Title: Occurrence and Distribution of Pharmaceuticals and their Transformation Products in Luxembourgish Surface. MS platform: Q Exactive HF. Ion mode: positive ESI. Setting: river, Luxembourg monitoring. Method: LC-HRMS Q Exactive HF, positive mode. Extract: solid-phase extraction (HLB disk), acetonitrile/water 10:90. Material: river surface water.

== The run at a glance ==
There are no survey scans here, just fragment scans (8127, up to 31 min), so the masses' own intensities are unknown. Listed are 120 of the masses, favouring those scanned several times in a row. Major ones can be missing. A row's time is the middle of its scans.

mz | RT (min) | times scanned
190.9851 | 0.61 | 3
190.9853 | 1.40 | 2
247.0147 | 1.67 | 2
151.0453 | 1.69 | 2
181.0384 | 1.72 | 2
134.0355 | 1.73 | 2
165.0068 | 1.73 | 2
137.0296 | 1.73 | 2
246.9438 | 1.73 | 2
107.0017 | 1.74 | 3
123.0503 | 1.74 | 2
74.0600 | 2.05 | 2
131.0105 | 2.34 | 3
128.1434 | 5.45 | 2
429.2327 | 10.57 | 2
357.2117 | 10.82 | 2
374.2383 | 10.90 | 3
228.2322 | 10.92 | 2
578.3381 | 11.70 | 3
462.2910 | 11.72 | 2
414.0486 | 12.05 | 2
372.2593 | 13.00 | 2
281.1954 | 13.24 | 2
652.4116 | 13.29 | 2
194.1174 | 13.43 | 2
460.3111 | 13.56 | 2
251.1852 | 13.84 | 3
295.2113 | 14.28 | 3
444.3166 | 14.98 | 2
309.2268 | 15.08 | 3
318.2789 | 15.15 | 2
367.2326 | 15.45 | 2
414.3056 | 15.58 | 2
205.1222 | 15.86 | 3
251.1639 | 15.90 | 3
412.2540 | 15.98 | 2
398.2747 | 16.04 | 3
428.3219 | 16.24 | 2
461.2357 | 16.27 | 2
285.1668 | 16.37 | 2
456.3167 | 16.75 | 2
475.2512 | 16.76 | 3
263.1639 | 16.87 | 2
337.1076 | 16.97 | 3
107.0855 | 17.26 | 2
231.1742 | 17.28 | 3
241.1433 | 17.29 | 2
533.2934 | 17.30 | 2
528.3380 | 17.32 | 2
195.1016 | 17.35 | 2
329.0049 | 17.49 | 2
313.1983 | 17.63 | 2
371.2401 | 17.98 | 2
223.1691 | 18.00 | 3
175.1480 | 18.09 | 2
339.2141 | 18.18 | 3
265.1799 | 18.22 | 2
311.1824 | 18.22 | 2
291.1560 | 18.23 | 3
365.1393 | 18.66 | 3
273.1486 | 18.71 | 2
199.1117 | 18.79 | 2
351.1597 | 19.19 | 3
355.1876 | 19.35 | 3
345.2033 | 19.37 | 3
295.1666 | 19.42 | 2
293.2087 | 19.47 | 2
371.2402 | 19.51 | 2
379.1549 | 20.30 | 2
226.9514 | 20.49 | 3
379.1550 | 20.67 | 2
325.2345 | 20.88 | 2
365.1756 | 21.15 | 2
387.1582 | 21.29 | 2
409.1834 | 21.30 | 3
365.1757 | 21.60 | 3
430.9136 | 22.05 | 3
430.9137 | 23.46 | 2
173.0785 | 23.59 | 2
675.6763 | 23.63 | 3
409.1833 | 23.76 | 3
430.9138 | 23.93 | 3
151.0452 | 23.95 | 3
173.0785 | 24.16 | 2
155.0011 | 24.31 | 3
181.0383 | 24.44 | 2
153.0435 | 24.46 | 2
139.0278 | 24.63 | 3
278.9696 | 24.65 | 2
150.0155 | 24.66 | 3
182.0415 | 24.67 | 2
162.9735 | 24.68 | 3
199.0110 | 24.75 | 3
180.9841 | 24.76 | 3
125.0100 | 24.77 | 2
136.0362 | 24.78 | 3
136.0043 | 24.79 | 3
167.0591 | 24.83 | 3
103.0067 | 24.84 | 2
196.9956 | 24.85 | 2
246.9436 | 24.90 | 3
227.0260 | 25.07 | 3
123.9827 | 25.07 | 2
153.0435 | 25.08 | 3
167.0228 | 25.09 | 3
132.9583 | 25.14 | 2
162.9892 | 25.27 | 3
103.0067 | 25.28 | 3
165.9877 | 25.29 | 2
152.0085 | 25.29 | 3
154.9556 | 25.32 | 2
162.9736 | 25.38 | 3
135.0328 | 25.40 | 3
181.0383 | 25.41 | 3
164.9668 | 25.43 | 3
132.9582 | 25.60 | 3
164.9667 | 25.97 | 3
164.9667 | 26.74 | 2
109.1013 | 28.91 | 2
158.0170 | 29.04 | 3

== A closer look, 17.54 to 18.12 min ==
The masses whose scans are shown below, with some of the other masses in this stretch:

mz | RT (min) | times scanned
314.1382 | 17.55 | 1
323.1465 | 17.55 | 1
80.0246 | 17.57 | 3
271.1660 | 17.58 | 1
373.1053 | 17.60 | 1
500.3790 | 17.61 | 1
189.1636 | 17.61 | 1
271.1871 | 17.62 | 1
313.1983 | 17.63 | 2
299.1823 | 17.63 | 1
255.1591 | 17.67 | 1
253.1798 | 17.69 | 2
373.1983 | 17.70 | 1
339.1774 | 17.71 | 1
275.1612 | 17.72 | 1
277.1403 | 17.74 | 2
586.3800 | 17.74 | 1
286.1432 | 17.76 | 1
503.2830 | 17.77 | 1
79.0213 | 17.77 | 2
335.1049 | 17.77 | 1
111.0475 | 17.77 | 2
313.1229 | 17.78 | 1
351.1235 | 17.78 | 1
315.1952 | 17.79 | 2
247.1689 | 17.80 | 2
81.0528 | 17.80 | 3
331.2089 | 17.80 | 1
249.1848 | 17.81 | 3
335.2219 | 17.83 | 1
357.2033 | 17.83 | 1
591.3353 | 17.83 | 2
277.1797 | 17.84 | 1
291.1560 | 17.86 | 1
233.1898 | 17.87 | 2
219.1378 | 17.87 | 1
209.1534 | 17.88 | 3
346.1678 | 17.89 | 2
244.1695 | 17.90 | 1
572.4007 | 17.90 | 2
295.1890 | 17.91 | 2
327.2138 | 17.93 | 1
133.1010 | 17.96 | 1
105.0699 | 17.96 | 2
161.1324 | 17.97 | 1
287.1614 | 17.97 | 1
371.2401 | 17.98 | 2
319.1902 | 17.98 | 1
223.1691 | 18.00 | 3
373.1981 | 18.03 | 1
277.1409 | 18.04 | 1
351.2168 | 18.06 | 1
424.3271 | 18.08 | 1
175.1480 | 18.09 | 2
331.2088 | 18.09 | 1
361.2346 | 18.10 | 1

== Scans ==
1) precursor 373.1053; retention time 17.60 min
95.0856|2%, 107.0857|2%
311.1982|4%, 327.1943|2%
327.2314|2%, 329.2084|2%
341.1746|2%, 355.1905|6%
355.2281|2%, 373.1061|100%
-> Low-mass fragments fit 107.0857 C8H11+, 95.0856 C7H11+. No confident formula. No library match.

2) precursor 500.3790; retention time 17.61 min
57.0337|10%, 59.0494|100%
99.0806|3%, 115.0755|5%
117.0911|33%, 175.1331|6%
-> Likely PPG (8), CC(O)COC(C)COC(C)COC(C)COC(C)COC(C)COC(C)COC(C)CO (C24H50O9, [M+NH4]+).
Peak formulas, by exact mass: 57.0337 = C3H5O+; 59.0494 = C3H7O+; 115.0755 = C6H11O2+; 117.0911 = C6H13O2+; 175.1331 = C9H19O3+
Structure candidates for C24H50O9 [M+NH4]+, most likely first: PPG (8), CC(O)COC(C)COC(C)COC(C)COC(C)COC(C)COC(C)COC(C)CO 72%; CC(O)COC(C)COC(C)COC(C)COCC(C)OCC(C)OCC(C)OCC(C)O 6%; something else 22%

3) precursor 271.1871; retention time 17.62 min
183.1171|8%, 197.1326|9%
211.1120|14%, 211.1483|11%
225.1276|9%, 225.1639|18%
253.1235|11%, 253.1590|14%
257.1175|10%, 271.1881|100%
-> No confident formula. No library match.

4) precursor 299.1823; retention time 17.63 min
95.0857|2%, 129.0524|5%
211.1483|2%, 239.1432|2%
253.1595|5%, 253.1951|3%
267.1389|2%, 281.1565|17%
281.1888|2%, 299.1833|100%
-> Low-mass fragments fit 95.0857 C7H11+. No confident formula. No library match.

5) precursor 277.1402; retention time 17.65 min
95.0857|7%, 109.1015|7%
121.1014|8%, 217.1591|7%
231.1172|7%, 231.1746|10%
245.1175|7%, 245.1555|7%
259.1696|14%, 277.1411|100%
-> Ion formula C14H22NaO4+; adduct and structure open. Another ion of the same compound would help confirm this.
Peak formulas, by exact mass: 95.0857 = C7H11+; 109.1015 = C8H13+; 121.1014 = C9H13+; 277.1411 = precursor

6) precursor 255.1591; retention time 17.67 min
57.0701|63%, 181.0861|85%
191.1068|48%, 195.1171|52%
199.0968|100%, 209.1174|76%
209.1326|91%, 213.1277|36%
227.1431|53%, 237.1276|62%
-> Ion formula probably C14H23O4+.
Peak formulas, by exact mass: 57.0701 = C4H9+; 181.0861 = C10H13O3+; 191.1068 = C12H15O2+; 199.0968 = C10H15O4+; 209.1174 = C12H17O3+

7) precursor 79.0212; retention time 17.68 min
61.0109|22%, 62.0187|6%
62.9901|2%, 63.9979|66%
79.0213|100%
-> Dimethyl sulfoxide, C[S+](C)[O-]; C2H6OS, [M+H]+. No standard was run.
Peak formulas, by exact mass: 61.0109 = C2H5S+; 79.0213 = precursor
Structure candidates for C2H6OS [M+H]+, most likely first: Dimethyl sulfoxide, C[S+](C)[O-] 90%; something else 10%

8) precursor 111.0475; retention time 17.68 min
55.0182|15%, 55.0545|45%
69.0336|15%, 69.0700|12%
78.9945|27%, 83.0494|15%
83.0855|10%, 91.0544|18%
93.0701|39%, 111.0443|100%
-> No confident formula. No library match.

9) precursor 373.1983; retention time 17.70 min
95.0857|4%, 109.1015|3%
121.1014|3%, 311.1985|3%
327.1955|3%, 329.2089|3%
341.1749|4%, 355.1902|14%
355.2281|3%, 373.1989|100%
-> C20H30NaO5+; most likely C20H30O5 as [M+Na]+. No structure assigned.
Peak formulas, by exact mass: 95.0857 = C7H11+; 109.1015 = C8H13+; 121.1014 = C9H13+; 311.1985 = C19H28NaO2+; 329.2089 = C19H30NaO3+; 373.1989 = precursor

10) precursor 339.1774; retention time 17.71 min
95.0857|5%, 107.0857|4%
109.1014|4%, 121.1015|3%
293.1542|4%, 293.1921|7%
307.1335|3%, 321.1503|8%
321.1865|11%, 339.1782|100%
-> Low-mass fragments fit 121.1015 C9H13+, 109.1014 C8H13+, 107.0857 C8H11+, 95.0857 C7H11+. No confident formula. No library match.

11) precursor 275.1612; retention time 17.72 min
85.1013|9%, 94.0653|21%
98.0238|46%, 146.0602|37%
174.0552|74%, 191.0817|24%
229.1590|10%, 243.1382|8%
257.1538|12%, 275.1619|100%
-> Ion formula C15H24NaO3+; adduct and structure open. Another ion of the same compound would help confirm this.

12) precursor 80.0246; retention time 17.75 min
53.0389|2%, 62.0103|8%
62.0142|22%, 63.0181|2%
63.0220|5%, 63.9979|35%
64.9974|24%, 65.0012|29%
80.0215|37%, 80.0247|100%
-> Ion formula C2H7OS+; adduct and structure open. What was isolated is the M+1 isotope of that ion.

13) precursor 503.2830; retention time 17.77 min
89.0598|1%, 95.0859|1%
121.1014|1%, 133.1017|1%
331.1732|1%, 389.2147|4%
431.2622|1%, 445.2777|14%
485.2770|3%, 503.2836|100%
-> Low-mass fragments fit 133.1017 C10H13+, 121.1014 C9H13+, 89.0598 C4H9O2+. Candidate ion formulas, none certain: C23H44NaO10+ 0.39. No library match.

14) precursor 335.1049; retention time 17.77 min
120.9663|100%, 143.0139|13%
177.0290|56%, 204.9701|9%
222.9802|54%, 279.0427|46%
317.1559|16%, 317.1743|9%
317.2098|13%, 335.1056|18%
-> Mass differences fit C4H8 to 279.0427. No confident formula. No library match.

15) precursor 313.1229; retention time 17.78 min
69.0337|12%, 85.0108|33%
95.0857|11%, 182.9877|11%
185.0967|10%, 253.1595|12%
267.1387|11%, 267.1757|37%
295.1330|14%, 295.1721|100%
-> Low-mass fragments fit 95.0857 C7H11+, 69.0337 C4H5O+. No confident formula. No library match.

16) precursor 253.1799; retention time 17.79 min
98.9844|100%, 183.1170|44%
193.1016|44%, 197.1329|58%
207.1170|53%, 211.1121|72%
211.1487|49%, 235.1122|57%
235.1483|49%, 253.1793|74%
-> Ion formula probably C15H25O3+.

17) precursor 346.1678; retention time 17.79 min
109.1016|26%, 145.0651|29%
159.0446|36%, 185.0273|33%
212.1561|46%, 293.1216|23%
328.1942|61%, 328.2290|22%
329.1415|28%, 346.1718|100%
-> Mass differences fit NH3 to 329.1415. Low-mass fragments fit 109.1016 C8H13+. No confident formula. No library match.

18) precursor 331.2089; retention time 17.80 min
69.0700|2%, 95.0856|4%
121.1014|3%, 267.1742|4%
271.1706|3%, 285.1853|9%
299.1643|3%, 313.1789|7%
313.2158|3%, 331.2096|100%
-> Low-mass fragments fit 121.1014 C9H13+, 95.0856 C7H11+, 69.0700 C5H9+. No confident formula. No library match.

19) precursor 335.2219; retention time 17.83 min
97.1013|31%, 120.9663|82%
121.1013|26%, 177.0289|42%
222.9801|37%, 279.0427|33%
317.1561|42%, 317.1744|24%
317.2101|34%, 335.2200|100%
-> C20H31O4+; most likely C20H30O4 as [M+H]+. No structure assigned.
Peak formulas, by exact mass: 97.1013 = C7H13+; 121.1013 = C9H13+; 335.2200 = precursor

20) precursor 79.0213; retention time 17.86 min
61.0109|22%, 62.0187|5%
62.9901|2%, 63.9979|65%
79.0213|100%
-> Dimethyl sulfoxide, C[S+](C)[O-]; C2H6OS, [M+H]+. No standard was run.
Peak formulas, by exact mass: 61.0109 = C2H5S+; 79.0213 = precursor
Structure candidates for C2H6OS [M+H]+, most likely first: Dimethyl sulfoxide, C[S+](C)[O-] 90%; something else 10%

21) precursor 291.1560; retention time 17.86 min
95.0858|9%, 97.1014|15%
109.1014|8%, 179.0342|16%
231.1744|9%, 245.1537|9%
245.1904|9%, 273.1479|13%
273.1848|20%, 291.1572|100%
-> Ion formula probably C15H24NaO4+. Another ion of the same compound would help confirm this.
Peak formulas, by exact mass: 95.0858 = C7H11+; 97.1014 = C7H13+; 109.1014 = C8H13+; 291.1572 = precursor

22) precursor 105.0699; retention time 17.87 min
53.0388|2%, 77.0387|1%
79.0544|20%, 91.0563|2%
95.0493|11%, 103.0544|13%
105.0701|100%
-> Ion formula C8H9+; adduct and structure open.

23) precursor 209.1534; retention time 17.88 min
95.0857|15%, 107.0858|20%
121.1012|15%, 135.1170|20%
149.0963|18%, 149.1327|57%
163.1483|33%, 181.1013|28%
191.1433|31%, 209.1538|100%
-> Ion formula C13H21O2+; adduct and structure open.
Peak formulas, by exact mass: 95.0857 = C7H11+; 107.0858 = C8H11+; 121.1012 = C9H13+; 135.1170 = C10H15+; 149.0963 = C10H13O+; 149.1327 = C11H17+; 163.1483 = C12H19+; 191.1433 = C13H19O+; 209.1538 = precursor

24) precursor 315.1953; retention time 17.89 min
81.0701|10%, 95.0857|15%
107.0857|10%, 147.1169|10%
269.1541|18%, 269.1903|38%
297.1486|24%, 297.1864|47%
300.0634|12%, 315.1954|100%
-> Ion formula C20H27O3+; adduct and structure open.
Peak formulas, by exact mass: 81.0701 = C6H9+; 95.0857 = C7H11+; 107.0857 = C8H11+; 147.1169 = C11H15+; 269.1541 = C18H21O2+; 269.1903 = C19H25O+; 297.1864 = C20H25O2+; 315.1954 = precursor

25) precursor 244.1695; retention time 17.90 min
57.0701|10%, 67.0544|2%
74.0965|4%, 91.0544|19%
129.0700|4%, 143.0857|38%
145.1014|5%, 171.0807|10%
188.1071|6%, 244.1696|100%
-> [M+H]+ of C16H21NO; best candidate, uncertain: Isobutylphendienamide, CC(C)CNC(=O)C=CC=CCc1ccccc1.
Peak formulas, by exact mass: 57.0701 = C4H9+; 67.0544 = C5H7+; 74.0965 = C4H12N+; 91.0544 = C7H7+; 129.0700 = C10H9+; 143.0857 = C11H11+; 145.1014 = C11H13+; 171.0807 = C12H11O+; 188.1071 = C12H14NO+; 244.1696 = precursor
Structure candidates for C16H21NO [M+H]+, most likely first: Isobutylphendienamide, CC(C)CNC(=O)C=CC=CCc1ccccc1 63%; something else 37%

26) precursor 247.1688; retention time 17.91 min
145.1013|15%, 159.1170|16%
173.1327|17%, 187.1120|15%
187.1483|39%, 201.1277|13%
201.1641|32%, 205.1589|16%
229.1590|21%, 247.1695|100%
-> Ion formula C16H23O2+; adduct and structure open.
Peak formulas, by exact mass: 145.1013 = C11H13+; 159.1170 = C12H15+; 173.1327 = C13H17+; 187.1120 = C13H15O+; 187.1483 = C14H19+; 201.1277 = C14H17O+; 201.1641 = C15H21+; 205.1589 = C14H21O+; 229.1590 = C16H21O+; 247.1695 = precursor

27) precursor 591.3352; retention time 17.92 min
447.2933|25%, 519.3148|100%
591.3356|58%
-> Ion formula probably C27H52NaO12+.
Peak formulas, by exact mass: 447.2933 = C21H44NaO8+; 519.3148 = C24H48NaO10+; 591.3356 = precursor

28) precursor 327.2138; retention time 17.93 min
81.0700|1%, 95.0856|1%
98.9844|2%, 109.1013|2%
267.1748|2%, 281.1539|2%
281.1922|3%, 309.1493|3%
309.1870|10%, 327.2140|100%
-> Low-mass fragments fit 109.1013 C8H13+, 95.0856 C7H11+, 81.0700 C6H9+. No confident formula. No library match.

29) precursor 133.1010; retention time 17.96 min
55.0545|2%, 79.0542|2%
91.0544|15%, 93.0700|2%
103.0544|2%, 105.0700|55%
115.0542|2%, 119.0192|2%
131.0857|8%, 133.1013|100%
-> Ion formula C10H13+; adduct and structure open.
Peak formulas, by exact mass: 79.0542 = C6H7+; 91.0544 = C7H7+; 105.0700 = C8H9+; 133.1013 = precursor

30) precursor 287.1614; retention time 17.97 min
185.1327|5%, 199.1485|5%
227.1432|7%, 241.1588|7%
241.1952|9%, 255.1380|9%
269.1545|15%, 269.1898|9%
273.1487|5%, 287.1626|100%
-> Ion formula C16H24NaO3+; adduct and structure open. Another ion of the same compound would help confirm this.
Peak formulas, by exact mass: 185.1327 = C14H17+; 199.1485 = C15H19+; 227.1432 = C16H19O+; 287.1626 = precursor

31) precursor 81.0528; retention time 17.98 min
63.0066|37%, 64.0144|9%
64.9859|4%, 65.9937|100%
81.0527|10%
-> Ion formula probably C5H6N+. What was isolated is the M+1 isotope of that ion.

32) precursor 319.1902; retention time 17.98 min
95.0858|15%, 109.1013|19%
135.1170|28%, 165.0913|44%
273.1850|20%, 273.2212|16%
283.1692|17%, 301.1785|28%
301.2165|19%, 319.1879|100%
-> Mass differences fit 2 H2O to 283.1692, CH2O2 to 273.1850. Low-mass fragments fit 135.1170 C10H15+, 109.1013 C8H13+, 95.0858 C7H11+. No confident formula. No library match.

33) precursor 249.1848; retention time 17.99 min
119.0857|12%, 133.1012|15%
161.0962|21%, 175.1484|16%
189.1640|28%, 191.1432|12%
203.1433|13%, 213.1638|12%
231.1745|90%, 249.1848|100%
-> C16H25O2+; most likely C16H24O2 as [M+H]+. No structure assigned.
Peak formulas, by exact mass: 119.0857 = C9H11+; 133.1012 = C10H13+; 161.0962 = C11H13O+; 175.1484 = C13H19+; 189.1640 = C14H21+; 191.1432 = C13H19O+; 203.1433 = C14H19O+; 213.1638 = C16H21+; 231.1745 = C16H23O+; 249.1848 = precursor

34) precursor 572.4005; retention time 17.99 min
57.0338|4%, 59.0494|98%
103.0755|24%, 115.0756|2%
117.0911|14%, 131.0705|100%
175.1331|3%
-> C27H58NO11+; most likely C27H54O11 as [M+NH4]+. No structure assigned.
Peak formulas, by exact mass: 57.0338 = C3H5O+; 59.0494 = C3H7O+; 103.0755 = C5H11O2+; 117.0911 = C6H13O2+; 131.0705 = C6H11O3+
Structure candidates for C27H54O11 [M+NH4]+, most likely first: CC(O)COC(C)COC(C)COC(C)COC(C)COC(C)COC(C)COC(C)COC(C)C(=O)O (in silico) 10%; CC(O)COC(C)COC(C)COC(C)C(=O)OC(C)COC(C)COC(C)COC(C)COC(C)CO 8%; CC(O)COC(C)COC(C)COC(C)COC(C)COC(C)COC(C)COC(C)COCCC(=O)O 7%; something else 75%

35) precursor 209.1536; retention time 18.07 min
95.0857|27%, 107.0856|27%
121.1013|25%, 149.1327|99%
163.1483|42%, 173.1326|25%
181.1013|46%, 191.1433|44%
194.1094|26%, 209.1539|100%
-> Ion formula C13H21O2+; adduct and structure open.
Peak formulas, by exact mass: 95.0857 = C7H11+; 107.0856 = C8H11+; 121.1013 = C9H13+; 149.1327 = C11H17+; 163.1483 = C12H19+; 173.1326 = C13H17+; 191.1433 = C13H19O+; 209.1539 = precursor

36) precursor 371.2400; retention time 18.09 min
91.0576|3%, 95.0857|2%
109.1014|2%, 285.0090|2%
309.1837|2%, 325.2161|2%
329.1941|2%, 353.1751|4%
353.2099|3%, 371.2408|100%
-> Mass differences fit C3H6 to 329.1941. Low-mass fragments fit 109.1014 C8H13+, 95.0857 C7H11+. No confident formula. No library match.

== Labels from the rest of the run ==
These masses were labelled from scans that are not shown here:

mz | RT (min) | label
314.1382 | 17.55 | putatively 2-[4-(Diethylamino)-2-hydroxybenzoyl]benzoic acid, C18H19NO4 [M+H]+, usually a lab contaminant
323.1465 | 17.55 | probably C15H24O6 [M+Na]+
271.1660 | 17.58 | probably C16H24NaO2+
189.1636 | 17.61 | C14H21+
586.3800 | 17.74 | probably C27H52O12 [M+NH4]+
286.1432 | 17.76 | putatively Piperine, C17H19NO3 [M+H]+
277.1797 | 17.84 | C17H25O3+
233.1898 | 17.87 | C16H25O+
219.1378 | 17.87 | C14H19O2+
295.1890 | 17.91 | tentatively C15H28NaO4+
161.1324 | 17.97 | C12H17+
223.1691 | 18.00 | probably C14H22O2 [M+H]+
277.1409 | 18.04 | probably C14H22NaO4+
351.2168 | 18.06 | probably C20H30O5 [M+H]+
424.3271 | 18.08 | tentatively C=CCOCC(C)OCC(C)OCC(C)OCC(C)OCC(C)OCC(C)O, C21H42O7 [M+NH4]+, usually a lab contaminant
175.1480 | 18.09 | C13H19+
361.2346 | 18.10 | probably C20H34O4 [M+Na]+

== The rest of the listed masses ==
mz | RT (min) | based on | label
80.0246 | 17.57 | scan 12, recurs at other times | perhaps an isotope peak of C2H7OS+ (perhaps background, or a peak's tail)
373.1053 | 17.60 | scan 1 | unlabelled
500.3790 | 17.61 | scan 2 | likely PPG (8), C24H50O9 [M+NH4]+, usually a lab contaminant
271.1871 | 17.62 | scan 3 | unlabelled
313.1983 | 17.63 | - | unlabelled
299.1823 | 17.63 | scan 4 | unlabelled
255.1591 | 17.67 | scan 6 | tentatively C14H23O4+
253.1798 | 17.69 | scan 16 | tentatively C15H25O3+
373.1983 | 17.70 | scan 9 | probably C20H30O5 [M+Na]+
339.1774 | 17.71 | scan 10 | unlabelled
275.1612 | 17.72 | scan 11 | probably C15H24NaO3+
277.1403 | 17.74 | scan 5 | probably C14H22NaO4+
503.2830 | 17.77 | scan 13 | unlabelled
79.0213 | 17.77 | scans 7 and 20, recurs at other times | Dimethyl sulfoxide, C2H6OS [M+H]+, usually a lab contaminant (perhaps background, or a peak's tail)
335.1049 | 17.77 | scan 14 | unlabelled
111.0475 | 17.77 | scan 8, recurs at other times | unlabelled (perhaps background, or a peak's tail)
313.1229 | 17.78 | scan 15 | unlabelled
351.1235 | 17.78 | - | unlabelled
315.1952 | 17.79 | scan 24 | C20H27O3+
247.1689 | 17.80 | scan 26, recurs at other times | C16H23O2+ (perhaps background, or a peak's tail)
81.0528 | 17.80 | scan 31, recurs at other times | perhaps an isotope peak of C5H6N+ (perhaps background, or a peak's tail)
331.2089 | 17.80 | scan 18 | unlabelled
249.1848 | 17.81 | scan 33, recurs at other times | probably C16H24O2 [M+H]+ (perhaps background, or a peak's tail)
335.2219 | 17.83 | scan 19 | probably C20H30O4 [M+H]+
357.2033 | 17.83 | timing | probably [M+Na]+ of the molecule that gives 335.2219 (C20H30O4)
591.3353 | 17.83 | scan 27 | tentatively C27H52NaO12+
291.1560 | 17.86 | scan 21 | tentatively C15H24NaO4+
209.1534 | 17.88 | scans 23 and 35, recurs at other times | C13H21O2+ (perhaps background, or a peak's tail)
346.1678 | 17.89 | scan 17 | unlabelled
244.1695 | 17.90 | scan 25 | tentatively Isobutylphendienamide, C16H21NO [M+H]+
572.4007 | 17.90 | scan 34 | probably C27H54O11 [M+NH4]+
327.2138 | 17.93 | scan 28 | unlabelled
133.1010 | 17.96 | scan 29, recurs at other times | C10H13+ (perhaps background, or a peak's tail)
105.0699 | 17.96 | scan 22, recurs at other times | probably C8H9+ (perhaps background, or a peak's tail)
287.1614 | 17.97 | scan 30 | probably C16H24NaO3+
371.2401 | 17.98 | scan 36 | unlabelled
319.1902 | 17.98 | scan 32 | unlabelled
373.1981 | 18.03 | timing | probably [M+Na]+ of the molecule that gives 351.2168 (C20H30O5)
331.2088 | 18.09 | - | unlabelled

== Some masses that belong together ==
- At 17.83 min, 2 masses probably come from one molecule, C20H30O4: 335.2219 [M+H]+ and 357.2033 [M+Na]+.
- At 18.06 min, 2 masses probably come from one molecule, C20H30O5: 351.2168 [M+H]+ and 373.1981 [M+Na]+.